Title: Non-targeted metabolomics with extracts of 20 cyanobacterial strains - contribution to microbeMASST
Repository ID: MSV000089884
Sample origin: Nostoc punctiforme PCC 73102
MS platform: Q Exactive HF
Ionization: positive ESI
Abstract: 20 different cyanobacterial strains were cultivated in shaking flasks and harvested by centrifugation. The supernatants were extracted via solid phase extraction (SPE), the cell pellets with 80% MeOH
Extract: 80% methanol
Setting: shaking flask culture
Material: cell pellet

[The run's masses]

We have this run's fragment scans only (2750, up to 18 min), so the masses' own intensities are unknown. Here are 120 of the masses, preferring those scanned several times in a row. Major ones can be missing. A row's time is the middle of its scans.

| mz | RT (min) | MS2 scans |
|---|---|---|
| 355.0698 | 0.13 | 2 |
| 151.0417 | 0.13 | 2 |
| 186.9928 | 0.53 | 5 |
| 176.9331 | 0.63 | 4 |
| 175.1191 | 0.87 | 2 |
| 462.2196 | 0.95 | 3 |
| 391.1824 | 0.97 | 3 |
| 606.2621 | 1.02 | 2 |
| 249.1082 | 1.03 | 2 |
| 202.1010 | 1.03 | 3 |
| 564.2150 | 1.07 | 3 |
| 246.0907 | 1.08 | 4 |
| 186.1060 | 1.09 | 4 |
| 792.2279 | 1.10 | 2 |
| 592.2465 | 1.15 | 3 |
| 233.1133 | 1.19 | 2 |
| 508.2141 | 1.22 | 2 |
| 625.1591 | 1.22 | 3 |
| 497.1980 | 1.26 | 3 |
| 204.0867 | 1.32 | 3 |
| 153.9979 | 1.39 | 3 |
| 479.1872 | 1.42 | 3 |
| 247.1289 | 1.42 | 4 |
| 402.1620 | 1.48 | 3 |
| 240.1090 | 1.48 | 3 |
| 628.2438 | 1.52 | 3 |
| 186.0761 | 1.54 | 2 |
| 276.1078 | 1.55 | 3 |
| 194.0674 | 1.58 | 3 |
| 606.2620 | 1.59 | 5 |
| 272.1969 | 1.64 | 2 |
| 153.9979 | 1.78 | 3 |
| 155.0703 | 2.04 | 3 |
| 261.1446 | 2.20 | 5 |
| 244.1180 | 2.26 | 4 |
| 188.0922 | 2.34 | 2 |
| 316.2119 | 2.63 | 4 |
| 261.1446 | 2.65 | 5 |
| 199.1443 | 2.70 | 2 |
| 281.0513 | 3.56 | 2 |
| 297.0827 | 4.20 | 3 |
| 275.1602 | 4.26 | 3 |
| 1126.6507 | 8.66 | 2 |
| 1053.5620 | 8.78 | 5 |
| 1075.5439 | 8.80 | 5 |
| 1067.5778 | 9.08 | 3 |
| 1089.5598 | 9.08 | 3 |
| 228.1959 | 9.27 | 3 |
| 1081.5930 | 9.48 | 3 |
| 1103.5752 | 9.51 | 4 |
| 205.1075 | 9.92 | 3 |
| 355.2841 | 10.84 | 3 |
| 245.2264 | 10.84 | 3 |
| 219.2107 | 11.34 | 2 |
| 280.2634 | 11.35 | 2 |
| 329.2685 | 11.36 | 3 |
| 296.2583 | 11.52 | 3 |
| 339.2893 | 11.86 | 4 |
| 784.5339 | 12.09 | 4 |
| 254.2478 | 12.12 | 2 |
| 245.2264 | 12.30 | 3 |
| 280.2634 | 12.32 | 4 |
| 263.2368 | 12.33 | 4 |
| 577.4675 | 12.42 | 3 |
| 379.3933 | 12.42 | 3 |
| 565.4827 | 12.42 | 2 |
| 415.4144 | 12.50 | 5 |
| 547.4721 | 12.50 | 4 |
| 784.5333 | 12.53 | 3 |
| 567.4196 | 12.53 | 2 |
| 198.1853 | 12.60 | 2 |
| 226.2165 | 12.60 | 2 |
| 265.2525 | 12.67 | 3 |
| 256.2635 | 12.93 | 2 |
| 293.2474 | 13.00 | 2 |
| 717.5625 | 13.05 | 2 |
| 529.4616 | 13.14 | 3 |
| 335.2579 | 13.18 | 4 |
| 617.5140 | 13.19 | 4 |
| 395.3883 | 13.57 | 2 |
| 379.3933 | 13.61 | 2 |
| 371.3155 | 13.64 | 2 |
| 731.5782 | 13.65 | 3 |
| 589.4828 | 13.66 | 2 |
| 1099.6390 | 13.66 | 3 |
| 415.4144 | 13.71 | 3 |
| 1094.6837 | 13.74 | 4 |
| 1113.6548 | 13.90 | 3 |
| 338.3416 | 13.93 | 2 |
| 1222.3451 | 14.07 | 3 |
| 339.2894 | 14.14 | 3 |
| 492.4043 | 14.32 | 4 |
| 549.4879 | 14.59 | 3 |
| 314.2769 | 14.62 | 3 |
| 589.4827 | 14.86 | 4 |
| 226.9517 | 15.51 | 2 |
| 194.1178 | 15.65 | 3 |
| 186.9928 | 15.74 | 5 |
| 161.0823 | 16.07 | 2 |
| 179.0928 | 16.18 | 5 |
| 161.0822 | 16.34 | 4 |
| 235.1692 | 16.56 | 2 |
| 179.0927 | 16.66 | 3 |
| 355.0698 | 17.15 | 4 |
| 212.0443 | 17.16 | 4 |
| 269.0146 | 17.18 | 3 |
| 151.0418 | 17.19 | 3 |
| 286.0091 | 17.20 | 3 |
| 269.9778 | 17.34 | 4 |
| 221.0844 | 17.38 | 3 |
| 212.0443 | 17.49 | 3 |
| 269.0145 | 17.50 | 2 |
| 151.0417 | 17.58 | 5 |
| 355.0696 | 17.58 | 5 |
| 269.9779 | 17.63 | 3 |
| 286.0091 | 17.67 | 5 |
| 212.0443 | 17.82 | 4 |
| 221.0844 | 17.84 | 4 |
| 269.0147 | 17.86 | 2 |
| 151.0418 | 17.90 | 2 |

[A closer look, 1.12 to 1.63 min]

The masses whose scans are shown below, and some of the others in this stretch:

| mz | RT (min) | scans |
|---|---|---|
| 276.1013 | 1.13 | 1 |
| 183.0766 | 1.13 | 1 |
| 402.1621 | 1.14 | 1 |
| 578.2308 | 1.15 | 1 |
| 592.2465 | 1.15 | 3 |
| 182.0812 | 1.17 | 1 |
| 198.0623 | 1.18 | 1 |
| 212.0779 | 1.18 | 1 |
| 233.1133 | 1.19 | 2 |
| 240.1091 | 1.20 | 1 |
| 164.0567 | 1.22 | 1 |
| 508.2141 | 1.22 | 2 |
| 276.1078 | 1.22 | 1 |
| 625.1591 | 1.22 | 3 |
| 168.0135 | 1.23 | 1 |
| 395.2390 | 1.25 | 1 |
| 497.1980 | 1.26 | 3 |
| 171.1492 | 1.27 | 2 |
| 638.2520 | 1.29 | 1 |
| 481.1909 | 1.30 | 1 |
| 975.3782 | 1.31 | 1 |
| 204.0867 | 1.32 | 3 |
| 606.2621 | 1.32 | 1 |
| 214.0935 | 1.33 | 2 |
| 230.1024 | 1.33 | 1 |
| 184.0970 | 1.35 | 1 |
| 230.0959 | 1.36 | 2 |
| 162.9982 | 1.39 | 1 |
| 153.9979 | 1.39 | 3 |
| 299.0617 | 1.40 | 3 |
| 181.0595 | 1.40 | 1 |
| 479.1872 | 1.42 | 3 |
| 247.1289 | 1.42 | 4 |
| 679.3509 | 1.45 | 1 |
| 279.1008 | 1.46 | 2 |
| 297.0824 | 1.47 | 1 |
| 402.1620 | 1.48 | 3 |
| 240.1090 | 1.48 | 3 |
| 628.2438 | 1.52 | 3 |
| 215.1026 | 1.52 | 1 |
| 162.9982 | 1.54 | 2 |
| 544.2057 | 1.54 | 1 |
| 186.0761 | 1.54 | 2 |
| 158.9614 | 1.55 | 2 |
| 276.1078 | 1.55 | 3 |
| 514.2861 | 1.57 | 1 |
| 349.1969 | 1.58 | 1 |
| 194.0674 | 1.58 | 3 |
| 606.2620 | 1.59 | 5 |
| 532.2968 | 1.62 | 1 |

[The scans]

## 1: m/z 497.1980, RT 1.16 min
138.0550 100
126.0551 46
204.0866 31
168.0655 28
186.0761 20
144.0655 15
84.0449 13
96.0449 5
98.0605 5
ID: C19H32N2O13, seen as [M+H]+. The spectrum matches (NAG)(NAM)-None, C1(O)C(CO)OC(OC2C(CO)OC(O)C(NC(C)=O)C2OC(C)C(=O)O)C(NC(C)=O)C1O (MSI level 2).
Peak formulas, by exact mass: 84.0449 = C4H6NO+ | 98.0605 = C5H8NO+ | 126.0551 = C6H8NO2+ | 138.0550 = C7H8NO2+ | 144.0655 = C6H10NO3+ | 168.0655 = C8H10NO3+ | 186.0761 = C8H12NO4+ | 204.0866 = C8H14NO5+ HexNAc oxonium

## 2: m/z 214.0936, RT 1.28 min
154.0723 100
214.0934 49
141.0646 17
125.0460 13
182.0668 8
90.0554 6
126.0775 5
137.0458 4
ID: C7H12N5O3+; most likely C7H11N5O3 as [M+H]+. No structure assigned. Class: Carboxylic acids and derivatives.
Candidates for C7H11N5O3 [M+H]+, with the chance of each: COC(=O)CNc1nc(N)[nH]c(=O)c1N (in silico) (0.18) | other (0.82)
Peak formulas, by exact mass: 90.0554 = C3H8NO2+ (C4H4N4O lost) | 125.0460 = C4H5N4O+ (C3H7NO2 lost) | 137.0458 = C5H5N4O+ (C2H7NO2 lost) | 154.0723 = C5H8N5O+ (C2H4O2 lost) | 182.0668 = C6H8N5O2+ (CH4O lost) | 214.0934 = precursor

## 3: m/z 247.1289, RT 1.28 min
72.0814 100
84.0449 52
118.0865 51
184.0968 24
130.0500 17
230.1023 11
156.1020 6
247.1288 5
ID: Likely gamma-glutamylvaline, CC(C)C(NC(=O)CCC(N)C(=O)O)C(=O)O (C10H18N2O5, [M+H]+).
Candidates for C10H18N2O5 [M+H]+, with the chance of each: gamma-glutamylvaline, CC(C)C(NC(=O)CCC(N)C(=O)O)C(=O)O (0.71) | 2-amino-5-[[(1S)-1-carboxybutyl]amino]-5-oxopentanoic acid, CCCC(NC(=O)CCC(N)C(=O)O)C(=O)O (0.04) | other (0.25)
Peak formulas, by exact mass: 72.0814 = C4H10N+ valine immonium | 84.0449 = C4H6NO+ (C6H13NO4 lost) | 118.0865 = C5H12NO2+ (C5H7NO3 lost) | 130.0500 = C5H8NO3+ (C5H11NO2 lost) | 156.1020 = C8H14NO2+ (C2H5NO3 lost) | 184.0968 = C9H14NO3+ (CH5NO2 lost) | 230.1023 = C10H16NO5+ (NH3 lost) | 247.1288 = precursor

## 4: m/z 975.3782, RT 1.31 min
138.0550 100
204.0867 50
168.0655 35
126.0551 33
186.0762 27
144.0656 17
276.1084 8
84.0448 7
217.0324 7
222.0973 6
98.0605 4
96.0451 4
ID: Tentatively CC(=O)NC1C(O)OC(CO)C(OC2OC(CO)C(OC3OC(CO)C(OC4OC(CO)C(O)C(OC(C)C(=O)O)C4NC(C)=O)C(O)C3NC(C)=O)C(OC(C)C(=O)O)C2NC(C)=O)C1O or a related isomer (C38H62N4O25, [M+H]+). Class: Organooxygen compounds.
Candidates for C38H62N4O25 [M+H]+, with the chance of each: CC(=O)NC1C(O)OC(CO)C(OC2OC(CO)C(OC3OC(CO)C(OC4OC(CO)C(O)C(OC(C)C(=O)O)C4NC(C)=O)C(O)C3NC(C)=O)C(OC(C)C(=O)O)C2NC(C)=O)C1O (0.31) | opyranose, CC(=O)NC1C(OC2C(CO)OC(OC3C(CO)OC(OC4C(CO)OC(O)C(NC(C)=O)C4OC(C)C(=O)O)C(NC(C)=O)C3O)C(NC(C)=O)C2OC(C)C(=O)O)OC(CO)C(O)C1O (0.20) | CC(=O)NC1C(O)OC(CO)C(OC2OC(CO)C(OC3OC(CO)C(OC4OC(CO)C(O)C(OC(=O)C(C)O)C4NC(C)=O)C(O)C3NC(C)=O)C(OC(=O)C(C)O)C2NC(C)=O)C1O (0.09) | other (0.40)
Peak formulas, by exact mass: 84.0448 = C4H6NO+ | 96.0451 = C5H6NO+ | 98.0605 = C5H8NO+ | 126.0551 = C6H8NO2+ | 138.0550 = C7H8NO2+ | 144.0656 = C6H10NO3+ | 168.0655 = C8H10NO3+ | 186.0762 = C8H12NO4+ | 204.0867 = C8H14NO5+ | 222.0973 = C8H16NO6+ | 276.1084 = C11H18NO7+

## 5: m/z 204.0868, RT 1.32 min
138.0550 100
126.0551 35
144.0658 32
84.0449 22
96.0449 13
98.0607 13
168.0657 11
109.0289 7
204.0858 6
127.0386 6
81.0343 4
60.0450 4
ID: Ion formula C8H14NO5+; adduct and structure open.
Peak formulas, by exact mass: 60.0450 = C2H6NO+ (C6H8O4 lost) | 81.0343 = C5H5O+ (C3H9NO4 lost) | 84.0449 = C4H6NO+ (C4H8O4 lost) | 96.0449 = C5H6NO+ (C3H8O4 lost) | 98.0607 = C5H8NO+ (C3H6O4 lost) | 109.0289 = C6H5O2+ | 126.0551 = C6H8NO2+ (C2H6O3 lost) | 127.0386 = C6H7O3+ (C2H7NO2 lost) | 138.0550 = C7H8NO2+ | 144.0658 = C6H10NO3+ (C2H4O2 lost) | 168.0657 = C8H10NO3+ (2 H2O lost) | 204.0858 = precursor

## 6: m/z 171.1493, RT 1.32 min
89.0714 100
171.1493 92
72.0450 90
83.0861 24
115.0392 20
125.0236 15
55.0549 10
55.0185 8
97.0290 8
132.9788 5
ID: C9H19N2O+; most likely C9H18N2O as [M+H]+. No structure assigned.
Candidates for C9H18N2O [M+H]+, with the chance of each: 3-Cyclohexyl-1,1-dimethylurea, CN(C)C(=O)NC1CCCCC1 (0.27) | other (0.73)
Peak formulas, by exact mass: 55.0185 = C3H3O+ (C6H16N2 lost) | 55.0549 = C4H7+ (C5H12N2O lost) | 72.0450 = C3H6NO+ (C6H13N lost) | 83.0861 = C6H11+ (C3H8N2O lost) | 89.0714 = C3H9N2O+ (C6H10 lost) | 171.1493 = precursor

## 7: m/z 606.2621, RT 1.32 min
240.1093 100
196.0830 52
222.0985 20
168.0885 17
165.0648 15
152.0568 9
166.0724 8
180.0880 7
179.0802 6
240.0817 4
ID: Fragments with one fitting formula: 168.0885 C6H10N5O+, 166.0724 C6H8N5O+. Candidate ion formulas, none certain: C24H40N5O13+, score 0.11.

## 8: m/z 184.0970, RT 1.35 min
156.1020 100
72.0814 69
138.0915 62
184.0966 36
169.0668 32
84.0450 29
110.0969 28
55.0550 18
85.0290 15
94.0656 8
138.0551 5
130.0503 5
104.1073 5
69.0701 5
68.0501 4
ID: Ion formula C9H14NO3+; adduct and structure open.
Peak formulas, by exact mass: 55.0550 = C4H7+ (C5H7NO3 lost) | 68.0501 = C4H6N+ (C5H8O3 lost) | 69.0701 = C5H9+ (C4H5NO3 lost) | 72.0814 = C4H10N+ (C5H4O3 lost) | 84.0450 = C4H6NO+ (C5H8O2 lost) | 85.0290 = C4H5O2+ (C5H9NO lost) | 94.0656 = C6H8N+ (C3H6O3 lost) | 110.0969 = C7H12N+ (C2H2O3 lost) | 130.0503 = C5H8NO3+ (C4H6 lost) | 138.0551 = C7H8NO2+ (C2H6O lost) | 138.0915 = C8H12NO+ (CH2O2 lost) | 156.1020 = C8H14NO2+ (CO lost) | 184.0966 = precursor

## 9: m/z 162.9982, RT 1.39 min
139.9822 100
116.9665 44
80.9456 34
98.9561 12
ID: Reads as inorganic or metal-containing ion.

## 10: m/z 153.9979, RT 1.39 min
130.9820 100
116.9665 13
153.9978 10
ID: Reads as inorganic or metal-containing ion.

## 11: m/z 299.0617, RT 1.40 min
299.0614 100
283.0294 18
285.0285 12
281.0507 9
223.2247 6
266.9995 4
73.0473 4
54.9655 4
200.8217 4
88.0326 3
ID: Reads as metal adduct ion.

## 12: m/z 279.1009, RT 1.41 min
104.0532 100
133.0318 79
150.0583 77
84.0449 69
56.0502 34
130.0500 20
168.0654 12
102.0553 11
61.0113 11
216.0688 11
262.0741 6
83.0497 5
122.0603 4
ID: Neutral formula C10H18N2O5S ([M+H]+); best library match gamma-Glutamylmethionine, SMILES CSCCC(N=C(O)CCC(N)C(=O)O)C(=O)O.
Peak formulas, by exact mass: 56.0502 = C3H6N+ | 61.0113 = C2H5S+ | 84.0449 = C4H6NO+ (C6H13NO4S lost) | 102.0553 = C4H8NO2+ (C6H11NO3S lost) | 104.0532 = C4H10NS+ (C6H9NO5 lost) | 122.0603 = C7H8NO+ | 130.0500 = C5H8NO3+ (C5H11NO2S lost) | 133.0318 = C5H9O2S+ (C5H10N2O3 lost) | 150.0583 = C5H12NO2S+ (C5H7NO3 lost) | 168.0654 = C8H10NO3+ | 216.0688 = C9H14NO3S+ (CH5NO2 lost)

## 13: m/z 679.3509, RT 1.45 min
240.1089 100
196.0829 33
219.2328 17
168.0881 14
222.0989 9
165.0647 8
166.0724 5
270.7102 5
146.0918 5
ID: Fragments with one fitting formula: 168.0881 C6H10N5O+, 166.0724 C6H8N5O+.

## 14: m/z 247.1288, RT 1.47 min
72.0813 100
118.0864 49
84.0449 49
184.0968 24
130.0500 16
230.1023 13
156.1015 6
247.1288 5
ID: Likely gamma-glutamylvaline, CC(C)C(NC(=O)CCC(N)C(=O)O)C(=O)O (C10H18N2O5, [M+H]+). Class: Carboxylic acids and derivatives.
Candidates for C10H18N2O5 [M+H]+, with the chance of each: gamma-glutamylvaline, CC(C)C(NC(=O)CCC(N)C(=O)O)C(=O)O (0.71) | 2-amino-5-[[(1S)-1-carboxybutyl]amino]-5-oxopentanoic acid, CCCC(NC(=O)CCC(N)C(=O)O)C(=O)O (0.04) | other (0.25)
Peak formulas, by exact mass: 72.0813 = C4H10N+ valine immonium | 84.0449 = C4H6NO+ (C6H13NO4 lost) | 118.0864 = C5H12NO2+ (C5H7NO3 lost) | 130.0500 = C5H8NO3+ (C5H11NO2 lost) | 156.1015 = C8H14NO2+ (C2H5NO3 lost) | 184.0968 = C9H14NO3+ (CH5NO2 lost) | 230.1023 = C10H16NO5+ (NH3 lost) | 247.1288 = precursor

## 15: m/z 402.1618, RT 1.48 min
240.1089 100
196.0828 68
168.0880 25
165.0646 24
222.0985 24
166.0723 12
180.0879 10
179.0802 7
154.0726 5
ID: C15H24N5O8+; most likely C15H23N5O8 as [M+H]+. No structure assigned.
Candidates for C15H23N5O8 [M+H]+, with the chance of each: CC(OC1OC(CO)C(O)C(O)C1O)C(O)C1=Nc2c(nc(N)[nH]c2=O)NC1 (in silico) (0.17) | other (0.83)
Peak formulas, by exact mass: 154.0726 = C5H8N5O+

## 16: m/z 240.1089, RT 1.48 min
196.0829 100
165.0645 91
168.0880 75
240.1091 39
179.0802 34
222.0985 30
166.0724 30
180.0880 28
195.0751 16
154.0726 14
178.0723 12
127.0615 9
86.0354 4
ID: C9H13N5O3, seen as [M+H]+. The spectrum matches Dihydrobiopterin, CC(O)C(O)C1=Nc2c([nH]c(N)nc2=O)NC1 (MSI level 2).
Peak formulas, by exact mass: 127.0615 = C4H7N4O+ (C5H7NO2 lost) | 154.0726 = C5H8N5O+ (C4H6O2 lost) | 165.0645 = C6H7N5O+• | 166.0724 = C6H8N5O+ (C3H6O2 lost) | 168.0880 = C6H10N5O+ (C3H4O2 lost) | 178.0723 = C7H8N5O+ (C2H6O2 lost) | 179.0802 = C7H9N5O+• | 180.0880 = C7H10N5O+ (C2H4O2 lost) | 195.0751 = C7H9N5O2+• | 196.0829 = C7H10N5O2+ (C2H4O lost) | 222.0985 = C9H12N5O2+ (H2O lost) | 240.1091 = precursor

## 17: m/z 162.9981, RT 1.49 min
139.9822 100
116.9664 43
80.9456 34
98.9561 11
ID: Reads as inorganic or metal-containing ion.

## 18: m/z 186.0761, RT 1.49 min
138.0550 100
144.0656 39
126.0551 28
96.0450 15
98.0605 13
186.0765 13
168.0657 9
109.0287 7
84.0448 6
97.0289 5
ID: Ion formula C8H12NO4+; adduct and structure open.
Peak formulas, by exact mass: 84.0448 = C4H6NO+ (C4H6O3 lost) | 96.0450 = C5H6NO+ (C3H6O3 lost) | 97.0289 = C5H5O2+ (C3H7NO2 lost) | 98.0605 = C5H8NO+ (C3H4O3 lost) | 109.0287 = C6H5O2+ (C2H7NO2 lost) | 126.0551 = C6H8NO2+ (C2H4O2 lost) | 138.0550 = C7H8NO2+ (CH4O2 lost) | 144.0656 = C6H10NO3+ (C2H2O lost) | 168.0657 = C8H10NO3+ (H2O lost) | 186.0765 = precursor

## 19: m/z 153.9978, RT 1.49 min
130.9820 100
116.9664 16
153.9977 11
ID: Reads as inorganic or metal-containing ion.

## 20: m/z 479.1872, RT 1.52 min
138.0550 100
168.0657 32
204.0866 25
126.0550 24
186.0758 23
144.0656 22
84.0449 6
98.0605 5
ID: Likely (NAG)(NAM)-None, CC(=O)NC1C(OC2C(CO)OC(O)C(NC(C)=O)C2OC(C)C(=O)O)OC(CO)C(O)C1O or a close isomer (C19H32N2O13, [M+H-H2O]+).
Candidates, with the chance of each: (NAG)(NAM)-None, CC(=O)NC1C(OC2C(CO)OC(O)C(NC(C)=O)C2OC(C)C(=O)O)OC(CO)C(O)C1O as [M+H-H2O]+ (0.48) | (NAG)(anNAM)-None, CC(=O)NC1C(OC2C3COC(O3)C(NC(C)=O)C2OC(C)C(=O)O)OC(CO)C(O)C1O as [M+H]+ (0.07) | beta-MurNAc-(1->4)-GlcpNAc, CC(=O)NC1C(O)OC(CO)C(OC2OC(CO)C(O)C(OC(C)C(=O)O)C2NC(C)=O)C1O as [M+H-H2O]+ (0.07) | CC(=O)NC1C(OC(=O)C(C)OC2C(O)C(CO)OC(O)C2NC(C)=O)OC(CO)C(O)C1O as [M+H-H2O]+ (0.03) | other (0.35)
Peak formulas, by exact mass: 84.0449 = C4H6NO+ | 98.0605 = C5H8NO+ | 126.0550 = C6H8NO2+ | 138.0550 = C7H8NO2+ | 144.0656 = C6H10NO3+ | 168.0657 = C8H10NO3+ | 186.0758 = C8H12NO4+ | 204.0866 = C8H14NO5+

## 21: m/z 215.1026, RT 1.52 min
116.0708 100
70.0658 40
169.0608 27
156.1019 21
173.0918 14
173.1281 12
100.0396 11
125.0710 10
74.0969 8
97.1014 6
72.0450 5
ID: Likely 1-(2-acetamidoacetyl)pyrrolidine-2-carboxylic acid, CC(=O)NCC(=O)N1CCCC1C(=O)O or a close isomer (C9H14N2O4, [M+H]+).
Peak formulas, by exact mass: 70.0658 = C4H8N+ (C5H7NO4 lost) | 72.0450 = C3H6NO+ (C6H9NO3 lost) | 74.0969 = C4H12N+ (C5H3NO4 lost) | 97.1014 = C7H13+ (C2H2N2O4 lost) | 100.0396 = C4H6NO2+ (C5H9NO2 lost) | 116.0708 = C5H10NO2+ (C4H5NO2 lost) | 125.0710 = C6H9N2O+ (C3H6O3 lost) | 156.1019 = C8H14NO2+ (CHNO2 lost) | 169.0608 = C7H9N2O3+ (C2H6O lost) | 173.0918 = C7H13N2O3+ (C2H2O lost)

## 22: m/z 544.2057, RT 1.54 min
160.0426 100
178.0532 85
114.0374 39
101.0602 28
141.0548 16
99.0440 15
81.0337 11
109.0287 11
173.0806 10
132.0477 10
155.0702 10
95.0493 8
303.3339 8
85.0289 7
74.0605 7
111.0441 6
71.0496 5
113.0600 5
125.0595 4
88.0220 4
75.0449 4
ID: Fragments with one fitting formula: 141.0548 C7H9O3+, 111.0441 C6H7O2+, 109.0287 C6H5O2+, 101.0602 C5H9O2+, 99.0440 C5H7O2+, 95.0493 C6H7O+, 85.0289 C4H5O2+, 81.0337 C5H5O+, 74.0605 C3H8NO+, 71.0496 C4H7O+.

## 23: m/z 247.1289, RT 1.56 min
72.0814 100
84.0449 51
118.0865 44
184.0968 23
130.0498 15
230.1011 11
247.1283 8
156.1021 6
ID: Likely gamma-glutamylvaline, CC(C)C(NC(=O)CCC(N)C(=O)O)C(=O)O (C10H18N2O5, [M+H]+).
Candidates for C10H18N2O5 [M+H]+, with the chance of each: gamma-glutamylvaline, CC(C)C(NC(=O)CCC(N)C(=O)O)C(=O)O (0.71) | 2-amino-5-[[(1S)-1-carboxybutyl]amino]-5-oxopentanoic acid, CCCC(NC(=O)CCC(N)C(=O)O)C(=O)O (0.04) | other (0.25)
Peak formulas, by exact mass: 72.0814 = C4H10N+ valine immonium | 84.0449 = C4H6NO+ (C6H13NO4 lost) | 118.0865 = C5H12NO2+ (C5H7NO3 lost) | 130.0498 = C5H8NO3+ (C5H11NO2 lost) | 156.1021 = C8H14NO2+ (C2H5NO3 lost) | 184.0968 = C9H14NO3+ (CH5NO2 lost) | 247.1283 = precursor

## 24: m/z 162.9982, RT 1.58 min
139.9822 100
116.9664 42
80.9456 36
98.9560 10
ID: Reads as inorganic or metal-containing ion.

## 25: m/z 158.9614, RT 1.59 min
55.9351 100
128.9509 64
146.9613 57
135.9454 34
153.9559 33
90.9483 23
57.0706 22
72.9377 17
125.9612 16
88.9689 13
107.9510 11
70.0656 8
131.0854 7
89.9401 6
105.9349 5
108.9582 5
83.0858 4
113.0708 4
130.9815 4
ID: Reads as salt cluster ion.

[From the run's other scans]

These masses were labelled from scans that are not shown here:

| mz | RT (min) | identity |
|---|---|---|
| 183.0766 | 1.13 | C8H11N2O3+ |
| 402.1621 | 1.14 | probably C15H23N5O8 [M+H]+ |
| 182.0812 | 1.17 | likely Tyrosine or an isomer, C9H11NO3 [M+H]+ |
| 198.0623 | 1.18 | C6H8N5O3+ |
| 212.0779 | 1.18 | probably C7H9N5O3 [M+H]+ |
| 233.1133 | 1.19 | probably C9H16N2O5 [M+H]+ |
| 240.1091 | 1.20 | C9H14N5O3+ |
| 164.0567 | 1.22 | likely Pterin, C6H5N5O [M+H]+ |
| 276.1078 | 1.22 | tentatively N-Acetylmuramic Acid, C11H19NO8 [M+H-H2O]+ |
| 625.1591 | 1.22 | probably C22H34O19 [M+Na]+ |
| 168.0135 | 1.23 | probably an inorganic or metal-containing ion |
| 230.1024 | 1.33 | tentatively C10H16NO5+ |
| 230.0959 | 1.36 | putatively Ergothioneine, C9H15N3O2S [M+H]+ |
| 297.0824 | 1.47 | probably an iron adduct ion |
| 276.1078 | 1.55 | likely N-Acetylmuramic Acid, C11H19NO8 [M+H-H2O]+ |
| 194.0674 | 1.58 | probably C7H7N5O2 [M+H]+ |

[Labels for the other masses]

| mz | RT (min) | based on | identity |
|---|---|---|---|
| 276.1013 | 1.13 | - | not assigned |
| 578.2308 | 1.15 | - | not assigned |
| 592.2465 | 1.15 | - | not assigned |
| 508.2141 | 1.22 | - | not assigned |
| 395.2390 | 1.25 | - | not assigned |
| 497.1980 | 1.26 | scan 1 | putatively (NAG)(NAM)-None, C19H32N2O13 [M+H]+ |
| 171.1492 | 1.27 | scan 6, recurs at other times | probably C9H18N2O [M+H]+ (perhaps background, or a peak's tail) |
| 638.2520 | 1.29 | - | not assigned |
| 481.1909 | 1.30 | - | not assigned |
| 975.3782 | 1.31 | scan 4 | tentatively CC(=O)NC1C(O)OC(CO)C(OC2OC(CO)C(OC3OC(CO)C(OC4OC(CO)C(O)C(OC(C)C(=O)O)C4NC(C)=O)C(O)C3NC(C)=O)C(OC(C)C(=O)O)C2NC(C)=O)C1O or an isomer, C38H62N4O25 [M+H]+ |
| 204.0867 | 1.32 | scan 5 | C8H14NO5+ |
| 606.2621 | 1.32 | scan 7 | not assigned |
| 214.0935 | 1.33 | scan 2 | probably C7H11N5O3 [M+H]+ |
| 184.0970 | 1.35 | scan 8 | C9H14NO3+ |
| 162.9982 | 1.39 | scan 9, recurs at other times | probably an inorganic or metal-containing ion (perhaps background, or a peak's tail) |
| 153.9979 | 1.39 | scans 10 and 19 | probably an inorganic or metal-containing ion |
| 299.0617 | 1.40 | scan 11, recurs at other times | probably a metal adduct ion (perhaps background, or a peak's tail) |
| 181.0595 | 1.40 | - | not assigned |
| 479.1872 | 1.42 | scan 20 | likely (NAG)(NAM)-None or an isomer, C19H32N2O13 [M+H-H2O]+ |
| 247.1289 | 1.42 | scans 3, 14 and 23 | likely gamma-glutamylvaline, C10H18N2O5 [M+H]+ |
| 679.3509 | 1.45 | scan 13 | not assigned |
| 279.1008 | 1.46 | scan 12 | putatively gamma-Glutamylmethionine, C10H18N2O5S [M+H]+ |
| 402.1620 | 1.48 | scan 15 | probably C15H23N5O8 [M+H]+ |
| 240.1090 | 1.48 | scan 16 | putatively Dihydrobiopterin, C9H13N5O3 [M+H]+ |
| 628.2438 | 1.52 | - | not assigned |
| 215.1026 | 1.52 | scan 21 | likely 1-(2-acetamidoacetyl)pyrrolidine-2-carboxylic acid or an isomer, C9H14N2O4 [M+H]+ |
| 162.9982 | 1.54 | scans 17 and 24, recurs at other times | probably an inorganic or metal-containing ion (perhaps background, or a peak's tail) |
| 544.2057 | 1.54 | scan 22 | not assigned |
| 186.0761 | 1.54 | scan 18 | C8H12NO4+ |
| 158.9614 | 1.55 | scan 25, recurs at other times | probably a salt cluster ion (perhaps background, or a peak's tail) |
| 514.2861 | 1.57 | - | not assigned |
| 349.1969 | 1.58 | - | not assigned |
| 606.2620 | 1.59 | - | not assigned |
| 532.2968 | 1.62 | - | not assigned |